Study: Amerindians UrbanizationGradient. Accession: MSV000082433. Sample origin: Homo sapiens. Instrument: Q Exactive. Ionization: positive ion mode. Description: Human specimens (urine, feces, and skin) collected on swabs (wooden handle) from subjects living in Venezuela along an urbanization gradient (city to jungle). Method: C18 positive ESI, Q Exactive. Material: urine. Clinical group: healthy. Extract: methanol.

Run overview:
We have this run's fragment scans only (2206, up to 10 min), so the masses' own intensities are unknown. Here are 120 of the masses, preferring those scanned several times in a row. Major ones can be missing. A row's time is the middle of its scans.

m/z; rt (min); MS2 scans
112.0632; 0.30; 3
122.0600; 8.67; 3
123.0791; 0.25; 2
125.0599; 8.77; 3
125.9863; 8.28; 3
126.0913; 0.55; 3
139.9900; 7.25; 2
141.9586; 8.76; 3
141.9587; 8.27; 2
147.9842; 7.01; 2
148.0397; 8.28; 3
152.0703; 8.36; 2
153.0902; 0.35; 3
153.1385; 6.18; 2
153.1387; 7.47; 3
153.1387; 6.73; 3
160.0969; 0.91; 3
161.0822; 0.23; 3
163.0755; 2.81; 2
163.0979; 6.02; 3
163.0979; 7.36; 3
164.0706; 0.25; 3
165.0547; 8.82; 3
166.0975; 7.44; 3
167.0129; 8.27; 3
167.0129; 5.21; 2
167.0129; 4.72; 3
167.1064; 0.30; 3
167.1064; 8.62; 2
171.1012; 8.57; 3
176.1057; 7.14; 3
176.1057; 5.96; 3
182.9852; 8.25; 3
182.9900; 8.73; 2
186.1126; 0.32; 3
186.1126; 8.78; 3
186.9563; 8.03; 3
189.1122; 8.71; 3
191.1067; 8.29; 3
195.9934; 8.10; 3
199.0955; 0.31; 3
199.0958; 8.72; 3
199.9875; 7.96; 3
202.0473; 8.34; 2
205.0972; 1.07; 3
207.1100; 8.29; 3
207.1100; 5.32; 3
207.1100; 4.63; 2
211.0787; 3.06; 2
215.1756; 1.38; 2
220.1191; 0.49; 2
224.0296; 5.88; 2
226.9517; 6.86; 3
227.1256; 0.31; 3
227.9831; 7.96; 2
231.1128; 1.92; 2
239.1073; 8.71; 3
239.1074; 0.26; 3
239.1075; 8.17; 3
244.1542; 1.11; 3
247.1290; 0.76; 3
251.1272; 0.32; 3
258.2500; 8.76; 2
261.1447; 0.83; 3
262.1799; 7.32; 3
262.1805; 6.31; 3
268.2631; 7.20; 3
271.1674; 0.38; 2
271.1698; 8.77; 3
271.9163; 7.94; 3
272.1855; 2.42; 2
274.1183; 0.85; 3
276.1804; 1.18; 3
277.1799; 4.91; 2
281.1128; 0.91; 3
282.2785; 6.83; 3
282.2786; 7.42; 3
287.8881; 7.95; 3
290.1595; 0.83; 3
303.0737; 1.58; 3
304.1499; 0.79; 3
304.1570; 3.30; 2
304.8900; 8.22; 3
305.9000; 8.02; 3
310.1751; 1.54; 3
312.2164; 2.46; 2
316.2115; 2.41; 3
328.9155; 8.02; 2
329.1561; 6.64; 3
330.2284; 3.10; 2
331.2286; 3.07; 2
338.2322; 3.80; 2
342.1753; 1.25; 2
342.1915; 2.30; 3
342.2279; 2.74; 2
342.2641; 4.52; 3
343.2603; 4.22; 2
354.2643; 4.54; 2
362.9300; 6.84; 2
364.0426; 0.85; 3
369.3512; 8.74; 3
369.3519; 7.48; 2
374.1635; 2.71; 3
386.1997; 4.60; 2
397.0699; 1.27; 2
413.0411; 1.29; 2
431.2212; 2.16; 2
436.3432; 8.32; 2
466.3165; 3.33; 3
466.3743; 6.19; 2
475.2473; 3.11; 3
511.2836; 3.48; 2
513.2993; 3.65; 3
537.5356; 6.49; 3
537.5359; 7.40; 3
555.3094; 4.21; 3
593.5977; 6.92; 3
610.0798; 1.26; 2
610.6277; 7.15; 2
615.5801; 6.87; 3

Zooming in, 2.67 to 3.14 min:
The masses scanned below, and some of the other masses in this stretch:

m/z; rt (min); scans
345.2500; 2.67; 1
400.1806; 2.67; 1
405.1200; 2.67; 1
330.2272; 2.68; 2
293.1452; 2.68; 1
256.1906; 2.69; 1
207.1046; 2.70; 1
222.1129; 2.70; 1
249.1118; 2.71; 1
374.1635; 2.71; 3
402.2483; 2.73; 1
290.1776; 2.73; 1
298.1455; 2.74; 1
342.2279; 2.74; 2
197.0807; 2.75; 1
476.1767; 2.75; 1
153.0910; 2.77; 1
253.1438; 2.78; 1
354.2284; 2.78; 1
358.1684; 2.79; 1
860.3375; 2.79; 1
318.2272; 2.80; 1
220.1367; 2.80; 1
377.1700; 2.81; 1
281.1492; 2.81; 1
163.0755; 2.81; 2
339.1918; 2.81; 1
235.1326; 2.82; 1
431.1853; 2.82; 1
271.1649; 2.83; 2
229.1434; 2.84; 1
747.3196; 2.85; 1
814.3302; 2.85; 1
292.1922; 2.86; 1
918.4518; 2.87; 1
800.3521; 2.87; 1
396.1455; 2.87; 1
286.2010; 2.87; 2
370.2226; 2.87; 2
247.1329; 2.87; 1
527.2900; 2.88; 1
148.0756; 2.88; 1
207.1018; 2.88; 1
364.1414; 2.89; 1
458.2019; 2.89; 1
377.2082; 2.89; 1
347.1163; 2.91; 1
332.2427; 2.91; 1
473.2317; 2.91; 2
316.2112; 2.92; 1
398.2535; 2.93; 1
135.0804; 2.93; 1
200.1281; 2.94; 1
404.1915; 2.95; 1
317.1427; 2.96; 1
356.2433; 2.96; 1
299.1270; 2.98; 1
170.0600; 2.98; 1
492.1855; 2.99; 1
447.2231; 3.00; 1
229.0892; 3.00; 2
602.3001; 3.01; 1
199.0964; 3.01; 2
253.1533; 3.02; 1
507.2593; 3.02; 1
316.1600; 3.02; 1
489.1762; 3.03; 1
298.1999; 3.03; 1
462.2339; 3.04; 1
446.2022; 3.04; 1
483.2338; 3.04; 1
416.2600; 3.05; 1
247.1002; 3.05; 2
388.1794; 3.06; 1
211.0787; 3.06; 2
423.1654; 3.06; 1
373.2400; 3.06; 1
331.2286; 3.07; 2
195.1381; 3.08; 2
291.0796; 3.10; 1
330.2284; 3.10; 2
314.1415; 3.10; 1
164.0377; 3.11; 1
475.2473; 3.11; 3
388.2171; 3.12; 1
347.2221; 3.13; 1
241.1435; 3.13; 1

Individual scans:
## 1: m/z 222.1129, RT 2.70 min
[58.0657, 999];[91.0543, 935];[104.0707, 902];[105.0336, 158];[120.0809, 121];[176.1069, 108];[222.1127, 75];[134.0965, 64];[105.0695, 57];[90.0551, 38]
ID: Assigned ions: 176.1069 C11H14NO+, 120.0809 C8H10N+, 105.0336 C7H5O+, 104.0707 C4H10NO2+, 91.0543 C7H7+, 58.0657 C3H8N+. Likely formula C12H15NO3 ([M+H]+, ion C12H16NO3+). (p = 0.98)

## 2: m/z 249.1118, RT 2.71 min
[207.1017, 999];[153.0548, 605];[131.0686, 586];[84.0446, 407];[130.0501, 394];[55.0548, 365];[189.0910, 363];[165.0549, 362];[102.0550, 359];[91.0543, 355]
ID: Assigned product ions: 207.1017 C12H15O3+, 153.0548 C8H9O3+, 55.0548 C4H7+. Ion formula C14H17O4+; adduct and structure open. (p = 0.99)

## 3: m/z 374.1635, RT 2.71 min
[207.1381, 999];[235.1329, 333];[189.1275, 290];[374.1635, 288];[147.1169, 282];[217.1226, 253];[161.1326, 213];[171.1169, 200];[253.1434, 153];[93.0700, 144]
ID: Best ion formula, uncertain: C17H28NO6S+. (p = 0.59)

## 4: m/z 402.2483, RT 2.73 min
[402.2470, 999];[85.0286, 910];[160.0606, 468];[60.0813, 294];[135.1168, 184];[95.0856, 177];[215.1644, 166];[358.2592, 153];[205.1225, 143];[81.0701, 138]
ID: Assigned product ions: 215.1644 C12H23O3+, 160.0606 C6H10NO4+, 135.1168 C10H15+, 95.0856 C7H11+, 85.0286 C4H5O2+, 60.0813 C3H10N+. Likely formula C20H35NO7 ([M+H]+, ion C20H36NO7+). (p = 0.96) Class: Fatty Acyls.

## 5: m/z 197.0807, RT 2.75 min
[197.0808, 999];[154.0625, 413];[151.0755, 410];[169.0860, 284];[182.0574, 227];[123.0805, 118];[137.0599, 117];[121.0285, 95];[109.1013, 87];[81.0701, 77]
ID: Peaks explained: 169.0860 C9H13O3+, 151.0755 C9H11O2+, 137.0599 C8H9O2+, 123.0805 C8H11O+. Ion formula C10H13O4+; adduct and structure open. (p = 1.00)

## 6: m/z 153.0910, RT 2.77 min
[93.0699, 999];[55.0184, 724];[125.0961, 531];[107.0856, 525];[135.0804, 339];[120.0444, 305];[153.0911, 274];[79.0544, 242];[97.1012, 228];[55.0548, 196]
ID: Assigned ions: 135.0804 C9H11O+, 125.0961 C8H13O+, 107.0856 C8H11+, 93.0699 C7H9+, 79.0544 C6H7+, 55.0184 C3H3O+. Ion formula C9H13O2+; adduct and structure open. (p = 1.00)

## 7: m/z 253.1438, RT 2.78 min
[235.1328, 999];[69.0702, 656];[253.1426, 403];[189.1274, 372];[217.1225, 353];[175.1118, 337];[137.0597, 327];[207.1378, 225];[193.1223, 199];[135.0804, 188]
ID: Assigned ions: 235.1328 C14H19O3+, 217.1225 C14H17O2+, 189.1274 C13H17O+, 69.0702 C5H9+. Ion formula C14H21O4+; adduct and structure open. (p = 1.00)

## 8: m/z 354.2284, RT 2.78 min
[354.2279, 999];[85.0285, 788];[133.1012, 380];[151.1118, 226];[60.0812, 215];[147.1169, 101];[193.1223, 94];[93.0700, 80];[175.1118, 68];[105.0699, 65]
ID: Fragment formulas: 193.1223 C12H17O2+, 151.1118 C10H15O+, 147.1169 C11H15+, 133.1012 C10H13+, 85.0285 C4H5O2+, 60.0812 C3H10N+. [M+H]+ of CAR 12:3;O, C19H31NO5 (rule-based lipid annotation).

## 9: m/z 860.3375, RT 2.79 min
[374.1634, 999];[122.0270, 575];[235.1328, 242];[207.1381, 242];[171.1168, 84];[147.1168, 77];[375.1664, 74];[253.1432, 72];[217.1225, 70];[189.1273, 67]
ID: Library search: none. No confident formula. Fragments with one fitting formula: 171.1168 C13H15+, 147.1168 C11H15+.

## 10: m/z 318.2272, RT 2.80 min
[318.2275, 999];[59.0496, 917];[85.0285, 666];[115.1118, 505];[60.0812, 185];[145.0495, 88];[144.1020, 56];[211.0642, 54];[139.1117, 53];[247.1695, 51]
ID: Fragments: 85.0285 C4H5O2+, 59.0496 C3H7O+. Level 3: CAR 9:0;O | C16H31NO5 | [M+H]+.

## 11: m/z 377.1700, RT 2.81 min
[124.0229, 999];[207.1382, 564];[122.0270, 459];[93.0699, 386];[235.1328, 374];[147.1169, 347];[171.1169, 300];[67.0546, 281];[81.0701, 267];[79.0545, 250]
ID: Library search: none. No confident formula. Fragments with one fitting formula: 171.1169 C13H15+, 147.1169 C11H15+, 93.0699 C7H9+, 81.0701 C6H9+, 67.0546 C5H7+.

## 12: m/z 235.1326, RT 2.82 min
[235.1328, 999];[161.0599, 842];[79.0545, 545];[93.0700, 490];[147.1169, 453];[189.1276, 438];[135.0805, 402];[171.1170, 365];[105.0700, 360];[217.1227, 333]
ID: Assigned ions: 161.0599 C10H9O2+, 147.1169 C11H15+, 93.0700 C7H9+, 79.0545 C6H7+. Ion formula C14H19O3+; adduct and structure open. (p = 1.00)

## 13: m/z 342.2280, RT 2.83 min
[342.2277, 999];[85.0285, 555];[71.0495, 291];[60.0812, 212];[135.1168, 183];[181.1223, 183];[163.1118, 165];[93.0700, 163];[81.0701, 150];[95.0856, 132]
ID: Fragments: 135.1168 C10H15+, 85.0285 C4H5O2+, 71.0495 C4H7O+, 60.0812 C3H10N+. Level 3: CAR 11:2;O | C18H31NO5 | [M+H]+.

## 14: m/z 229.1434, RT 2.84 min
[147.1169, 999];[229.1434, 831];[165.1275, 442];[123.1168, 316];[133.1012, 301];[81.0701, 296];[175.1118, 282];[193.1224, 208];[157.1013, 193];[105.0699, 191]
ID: Assigned ions: 175.1118 C12H15O+, 165.1275 C11H17O+, 147.1169 C11H15+, 133.1012 C10H13+, 123.1168 C9H15+, 81.0701 C6H9+. Tentative: FA 12:2;O2 (C12H20O4, [M+H]+). The places of the oxygens and of any double bond are not determined.

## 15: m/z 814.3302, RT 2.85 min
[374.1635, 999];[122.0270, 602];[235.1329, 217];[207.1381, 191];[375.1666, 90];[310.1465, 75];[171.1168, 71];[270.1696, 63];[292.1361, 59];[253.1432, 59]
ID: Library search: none. No confident formula. Fragments with one fitting formula: 171.1168 C13H15+.

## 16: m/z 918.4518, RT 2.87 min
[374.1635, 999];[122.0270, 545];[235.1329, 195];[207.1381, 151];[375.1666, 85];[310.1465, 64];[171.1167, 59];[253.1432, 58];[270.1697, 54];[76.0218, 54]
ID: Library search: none. No confident formula. Fragments with one fitting formula: 171.1167 C13H15+.

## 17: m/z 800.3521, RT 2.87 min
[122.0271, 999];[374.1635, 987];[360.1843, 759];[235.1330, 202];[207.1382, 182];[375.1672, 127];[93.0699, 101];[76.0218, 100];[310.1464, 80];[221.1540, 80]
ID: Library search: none. No confident formula. Fragments with one fitting formula: 93.0699 C7H9+.

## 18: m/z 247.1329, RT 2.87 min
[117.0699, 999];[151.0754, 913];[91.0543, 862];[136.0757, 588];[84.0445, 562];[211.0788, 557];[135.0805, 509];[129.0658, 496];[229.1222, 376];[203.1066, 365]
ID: Ion formula C15H19O3+; adduct and structure open. (p = 0.99).
Possible structures (probability):
- C=C1CC=CC2(C)CC3(O)OC(=O)C(C)=C3CC12 as [M+H]+, p=0.13
- Istanbulin A, CC1=C2CC3(C)C(C)CCC(=O)C3CC2(O)OC1=O as [M+H-H2O]+, p=0.06
- none of these, p=0.81

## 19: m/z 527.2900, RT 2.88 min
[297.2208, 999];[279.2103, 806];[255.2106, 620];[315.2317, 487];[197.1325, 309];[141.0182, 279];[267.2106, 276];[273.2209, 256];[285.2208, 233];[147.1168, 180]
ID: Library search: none. Candidate ion formulas, none certain: C33H39N2O4+, score 0.15. Fragments with one fitting formula: 147.1168 C11H15+.

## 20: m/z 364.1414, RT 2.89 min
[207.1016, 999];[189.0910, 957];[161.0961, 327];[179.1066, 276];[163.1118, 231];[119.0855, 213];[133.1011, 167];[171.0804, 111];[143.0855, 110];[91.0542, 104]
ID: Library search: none. Candidate ion formulas, none certain: C15H26NO7S+, score 0.24; C17H23N3O4P+, score 0.09. Fragments with one fitting formula: 143.0855 C11H11+, 133.1011 C10H13+, 119.0855 C9H11+, 91.0542 C7H7+.

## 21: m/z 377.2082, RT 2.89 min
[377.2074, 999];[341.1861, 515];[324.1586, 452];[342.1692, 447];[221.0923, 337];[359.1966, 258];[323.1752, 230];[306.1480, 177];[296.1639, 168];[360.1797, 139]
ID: Fragments: 342.1692 C20H24NO4+, 341.1861 C20H25N2O3+, 324.1586 C20H22NO3+, 221.0923 C11H13N2O3+. Best ion formula, uncertain: C20H29N2O5+. (p = 0.80)

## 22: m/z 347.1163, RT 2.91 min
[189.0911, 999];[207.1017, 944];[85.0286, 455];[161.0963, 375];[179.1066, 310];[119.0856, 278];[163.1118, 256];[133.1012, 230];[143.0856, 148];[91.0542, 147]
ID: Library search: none. Candidate ion formulas, none certain: C15H23O7S+, score 0.31. Fragments with one fitting formula: 143.0856 C11H11+, 133.1012 C10H13+, 119.0856 C9H11+, 91.0542 C7H7+, 85.0286 C4H5O2+.

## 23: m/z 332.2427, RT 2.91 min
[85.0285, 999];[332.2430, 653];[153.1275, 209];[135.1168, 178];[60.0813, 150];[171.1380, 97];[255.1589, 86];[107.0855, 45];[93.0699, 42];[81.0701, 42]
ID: [M+H]+ of CAR 10:0;O, C17H33NO5 (rule-based lipid annotation).

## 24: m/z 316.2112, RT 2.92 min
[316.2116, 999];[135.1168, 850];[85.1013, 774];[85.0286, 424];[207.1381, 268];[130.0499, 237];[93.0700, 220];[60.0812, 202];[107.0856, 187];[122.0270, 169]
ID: Assigned ions: 207.1381 C13H19O2+, 135.1168 C10H15+, 85.1013 C6H13+, 85.0286 C4H5O2+. CAR 9:1;O, C16H29NO5, [M+H]+; acylcarnitine by its class-specific fragments. The places of the oxygens and of any double bond are not determined.

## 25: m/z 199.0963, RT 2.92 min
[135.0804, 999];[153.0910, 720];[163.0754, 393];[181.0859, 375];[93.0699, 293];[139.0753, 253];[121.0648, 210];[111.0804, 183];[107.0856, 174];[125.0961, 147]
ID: Fragment formulas: 163.0754 C10H11O2+, 153.0910 C9H13O2+, 135.0804 C9H11O+. Likely formula C10H14O4 ([M+H]+, ion C10H15O4+). (p = 0.96)

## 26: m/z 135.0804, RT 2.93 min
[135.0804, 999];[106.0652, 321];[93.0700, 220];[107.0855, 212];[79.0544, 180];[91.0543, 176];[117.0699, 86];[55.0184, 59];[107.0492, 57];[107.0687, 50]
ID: Assigned ions: 117.0699 C9H9+, 107.0855 C8H11+, 93.0700 C7H9+, 91.0543 C7H7+, 79.0544 C6H7+, 55.0184 C3H3O+. Ion formula C9H11O+; adduct and structure open. (p = 1.00)

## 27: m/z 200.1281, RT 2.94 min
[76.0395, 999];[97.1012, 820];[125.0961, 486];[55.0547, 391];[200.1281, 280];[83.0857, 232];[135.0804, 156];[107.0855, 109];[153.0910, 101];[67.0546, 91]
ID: Assigned product ions: 125.0961 C8H13O+, 97.1012 C7H13+, 76.0395 C2H6NO2+. Ion formula C10H18NO3+; adduct and structure open. (p = 1.00)

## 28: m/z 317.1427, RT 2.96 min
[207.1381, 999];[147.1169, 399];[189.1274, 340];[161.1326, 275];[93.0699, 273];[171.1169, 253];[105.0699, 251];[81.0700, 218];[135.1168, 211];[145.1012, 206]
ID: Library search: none. Candidate ion formulas, none certain: C15H25O5S+, score 0.63; C17H22N2O2P+, score 0.08. Fragments with one fitting formula: 171.1169 C13H15+, 161.1326 C12H17+, 147.1169 C11H15+, 105.0699 C8H9+, 93.0699 C7H9+.

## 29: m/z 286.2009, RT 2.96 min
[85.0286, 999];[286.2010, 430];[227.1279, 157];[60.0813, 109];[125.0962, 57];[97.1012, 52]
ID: Peaks explained: 227.1279 C12H19O4+, 85.0286 C4H5O2+, 60.0813 C3H10N+. Ion formula C15H28NO4+; adduct and structure open. (p = 1.00) Class: Fatty Acyls.

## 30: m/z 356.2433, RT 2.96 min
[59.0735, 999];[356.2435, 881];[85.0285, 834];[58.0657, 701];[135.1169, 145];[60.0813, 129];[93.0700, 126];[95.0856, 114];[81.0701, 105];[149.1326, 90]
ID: Fragments: 135.1169 C10H15+, 85.0285 C4H5O2+, 58.0657 C3H8N+. [M+H]+ of CAR 12:2;O, C19H33NO5 (rule-based lipid annotation).

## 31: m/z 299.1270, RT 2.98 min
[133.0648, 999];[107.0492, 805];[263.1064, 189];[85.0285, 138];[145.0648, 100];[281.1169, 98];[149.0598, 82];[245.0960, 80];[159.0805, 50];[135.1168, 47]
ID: Fragment formulas: 133.0648 C9H9O+, 107.0492 C7H7O+. Enterolactone, C18H18O4, [M+H]+, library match (level 2). SMILES O=C1OCC(Cc2cccc(O)c2)C1Cc1cccc(O)c1

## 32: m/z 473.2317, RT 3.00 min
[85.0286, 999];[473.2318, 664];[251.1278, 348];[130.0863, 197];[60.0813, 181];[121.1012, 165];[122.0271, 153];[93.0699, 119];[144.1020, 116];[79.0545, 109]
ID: Fragments: 251.1278 C14H19O4+, 130.0863 C6H12NO2+, 122.0271 C3H8NO2S+, 121.1012 C9H13+, 85.0286 C4H5O2+, 60.0813 C3H10N+. Best ion formula, uncertain: C22H37N2O7S+. (p = 0.78).
Possible structures for C22H36N2O7S [M+H]+ (probability):
- CCC=CCC=CC(CC(=O)OC(CC(=O)[O-])C[N+](C)(C)C)SCC(NC(C)=O)C(=O)O (in silico), p=0.13
- none of these, p=0.87

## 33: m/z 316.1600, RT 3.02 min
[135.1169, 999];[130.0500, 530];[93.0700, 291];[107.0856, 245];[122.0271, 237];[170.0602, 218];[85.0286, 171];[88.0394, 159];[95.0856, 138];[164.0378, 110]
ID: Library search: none. No confident formula. Fragments with one fitting formula: 107.0856 C8H11+, 95.0856 C7H11+, 93.0700 C7H9+, 88.0394 C3H6NO2+, 85.0286 C4H5O2+.

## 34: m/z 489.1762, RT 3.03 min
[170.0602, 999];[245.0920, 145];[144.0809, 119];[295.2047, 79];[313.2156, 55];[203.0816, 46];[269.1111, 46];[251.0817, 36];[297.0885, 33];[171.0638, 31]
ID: Assigned ions: 245.0920 C13H13N2O3+, 203.0816 C11H11N2O2+, 170.0602 C11H8NO+, 144.0809 C10H10N+. Best ion formula, uncertain: C26H25N4O6+. (p = 0.81)

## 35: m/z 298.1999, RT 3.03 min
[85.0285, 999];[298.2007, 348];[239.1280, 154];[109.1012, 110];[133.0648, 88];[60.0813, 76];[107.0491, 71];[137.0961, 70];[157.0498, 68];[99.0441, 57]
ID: CAR 9:2, C16H27NO4, [M+H]+; acylcarnitine by its class-specific fragments. The chain is known only by its carbons and double bonds.

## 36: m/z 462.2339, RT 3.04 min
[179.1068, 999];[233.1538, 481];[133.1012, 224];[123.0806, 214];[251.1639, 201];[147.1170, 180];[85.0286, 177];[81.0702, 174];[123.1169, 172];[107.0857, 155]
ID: Best ion formula, uncertain: C21H36NO10+. Another ion of the same compound would help confirm this. (p = 0.61)

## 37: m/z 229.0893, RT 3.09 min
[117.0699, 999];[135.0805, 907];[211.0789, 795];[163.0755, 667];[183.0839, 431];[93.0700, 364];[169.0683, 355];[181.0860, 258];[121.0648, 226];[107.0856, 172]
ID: Ion formula C11H17O3S+; adduct and structure open. (p = 1.00)

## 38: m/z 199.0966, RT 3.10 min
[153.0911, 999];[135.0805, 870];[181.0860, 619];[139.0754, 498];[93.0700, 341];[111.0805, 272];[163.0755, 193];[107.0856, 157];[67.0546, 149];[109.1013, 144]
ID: Peaks explained: 153.0911 C9H13O2+, 135.0805 C9H11O+. Likely formula C10H14O4 ([M+H]+, ion C10H15O4+). (p = 0.97)

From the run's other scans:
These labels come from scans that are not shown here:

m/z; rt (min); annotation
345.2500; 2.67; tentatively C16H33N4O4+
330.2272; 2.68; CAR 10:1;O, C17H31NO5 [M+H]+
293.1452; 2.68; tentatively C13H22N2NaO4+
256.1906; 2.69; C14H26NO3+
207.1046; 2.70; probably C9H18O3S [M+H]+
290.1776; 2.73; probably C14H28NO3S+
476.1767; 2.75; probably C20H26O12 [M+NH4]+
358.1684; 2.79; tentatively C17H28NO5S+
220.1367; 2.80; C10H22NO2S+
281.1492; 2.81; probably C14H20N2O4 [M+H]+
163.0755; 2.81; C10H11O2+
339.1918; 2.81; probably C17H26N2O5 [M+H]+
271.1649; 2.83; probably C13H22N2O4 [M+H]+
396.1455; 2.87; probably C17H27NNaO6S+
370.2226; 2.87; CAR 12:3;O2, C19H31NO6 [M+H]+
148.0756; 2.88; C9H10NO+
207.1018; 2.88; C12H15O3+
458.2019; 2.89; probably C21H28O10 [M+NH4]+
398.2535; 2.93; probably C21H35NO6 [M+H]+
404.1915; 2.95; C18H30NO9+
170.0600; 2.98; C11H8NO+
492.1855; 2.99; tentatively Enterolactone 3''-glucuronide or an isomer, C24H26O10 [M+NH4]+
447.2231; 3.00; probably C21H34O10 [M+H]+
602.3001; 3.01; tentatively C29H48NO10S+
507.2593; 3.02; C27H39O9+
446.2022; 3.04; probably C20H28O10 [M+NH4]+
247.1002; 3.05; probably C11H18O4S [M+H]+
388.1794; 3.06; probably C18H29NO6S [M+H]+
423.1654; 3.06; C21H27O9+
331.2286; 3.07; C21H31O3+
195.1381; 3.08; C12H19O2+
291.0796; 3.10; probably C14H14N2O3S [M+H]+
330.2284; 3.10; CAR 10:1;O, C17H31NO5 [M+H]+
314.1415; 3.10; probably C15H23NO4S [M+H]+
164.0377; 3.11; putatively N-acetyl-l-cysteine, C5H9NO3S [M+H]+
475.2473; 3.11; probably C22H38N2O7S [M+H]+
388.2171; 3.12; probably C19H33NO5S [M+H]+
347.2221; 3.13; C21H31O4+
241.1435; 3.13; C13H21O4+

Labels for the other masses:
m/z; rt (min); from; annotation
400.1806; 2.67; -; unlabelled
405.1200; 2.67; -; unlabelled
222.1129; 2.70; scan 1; probably C12H15NO3 [M+H]+
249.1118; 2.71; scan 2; C14H17O4+
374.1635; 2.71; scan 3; tentatively C17H28NO6S+
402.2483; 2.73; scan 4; probably C20H35NO7 [M+H]+
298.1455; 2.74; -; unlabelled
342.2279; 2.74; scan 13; CAR 11:2;O, C18H31NO5 [M+H]+
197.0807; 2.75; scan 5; C10H13O4+
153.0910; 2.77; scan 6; C9H13O2+
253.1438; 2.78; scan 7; C14H21O4+
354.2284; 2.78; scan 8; CAR 12:3;O, C19H31NO5 [M+H]+
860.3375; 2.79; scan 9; unlabelled
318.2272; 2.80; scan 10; CAR 9:0;O, C16H31NO5 [M+H]+
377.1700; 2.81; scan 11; unlabelled
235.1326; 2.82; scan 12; C14H19O3+
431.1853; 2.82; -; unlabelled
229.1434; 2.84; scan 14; tentatively FA 12:2;O2 or an isomer, C12H20O4 [M+H]+
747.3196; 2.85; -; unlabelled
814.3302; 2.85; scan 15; unlabelled
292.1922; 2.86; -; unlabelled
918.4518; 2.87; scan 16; unlabelled
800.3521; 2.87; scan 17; unlabelled
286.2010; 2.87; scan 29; C15H28NO4+
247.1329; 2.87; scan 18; C15H19O3+
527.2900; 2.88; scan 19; unlabelled
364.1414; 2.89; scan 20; unlabelled
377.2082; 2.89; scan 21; tentatively C20H29N2O5+
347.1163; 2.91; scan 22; unlabelled
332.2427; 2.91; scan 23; CAR 10:0;O, C17H33NO5 [M+H]+
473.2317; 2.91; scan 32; tentatively C22H37N2O7S+
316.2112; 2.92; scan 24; CAR 9:1;O, C16H29NO5 [M+H]+
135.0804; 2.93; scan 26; C9H11O+
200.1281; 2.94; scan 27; C10H18NO3+
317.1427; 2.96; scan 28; unlabelled
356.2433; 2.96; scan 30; CAR 12:2;O, C19H33NO5 [M+H]+
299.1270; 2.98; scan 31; putatively Enterolactone, C18H18O4 [M+H]+
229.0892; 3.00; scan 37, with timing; probably [M+H-H2O]+ of the molecule that gives 247.1002 (C11H18O4S)
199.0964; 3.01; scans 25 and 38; probably C10H14O4 [M+H]+
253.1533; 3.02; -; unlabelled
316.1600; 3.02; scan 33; unlabelled
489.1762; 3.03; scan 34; tentatively C26H25N4O6+
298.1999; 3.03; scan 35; CAR 9:2, C16H27NO4 [M+H]+
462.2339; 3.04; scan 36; tentatively C21H36NO10+
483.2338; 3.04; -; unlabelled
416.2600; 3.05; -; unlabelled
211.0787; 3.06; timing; probably [M+H-2H2O]+ of the molecule that gives 247.1002 (C11H18O4S)
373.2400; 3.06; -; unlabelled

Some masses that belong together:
- At 3.05 min, 3 masses probably come from one molecule, C11H18O4S: 247.1002 [M+H]+, 229.0892 [M+H-H2O]+ and 211.0787 [M+H-2H2O]+.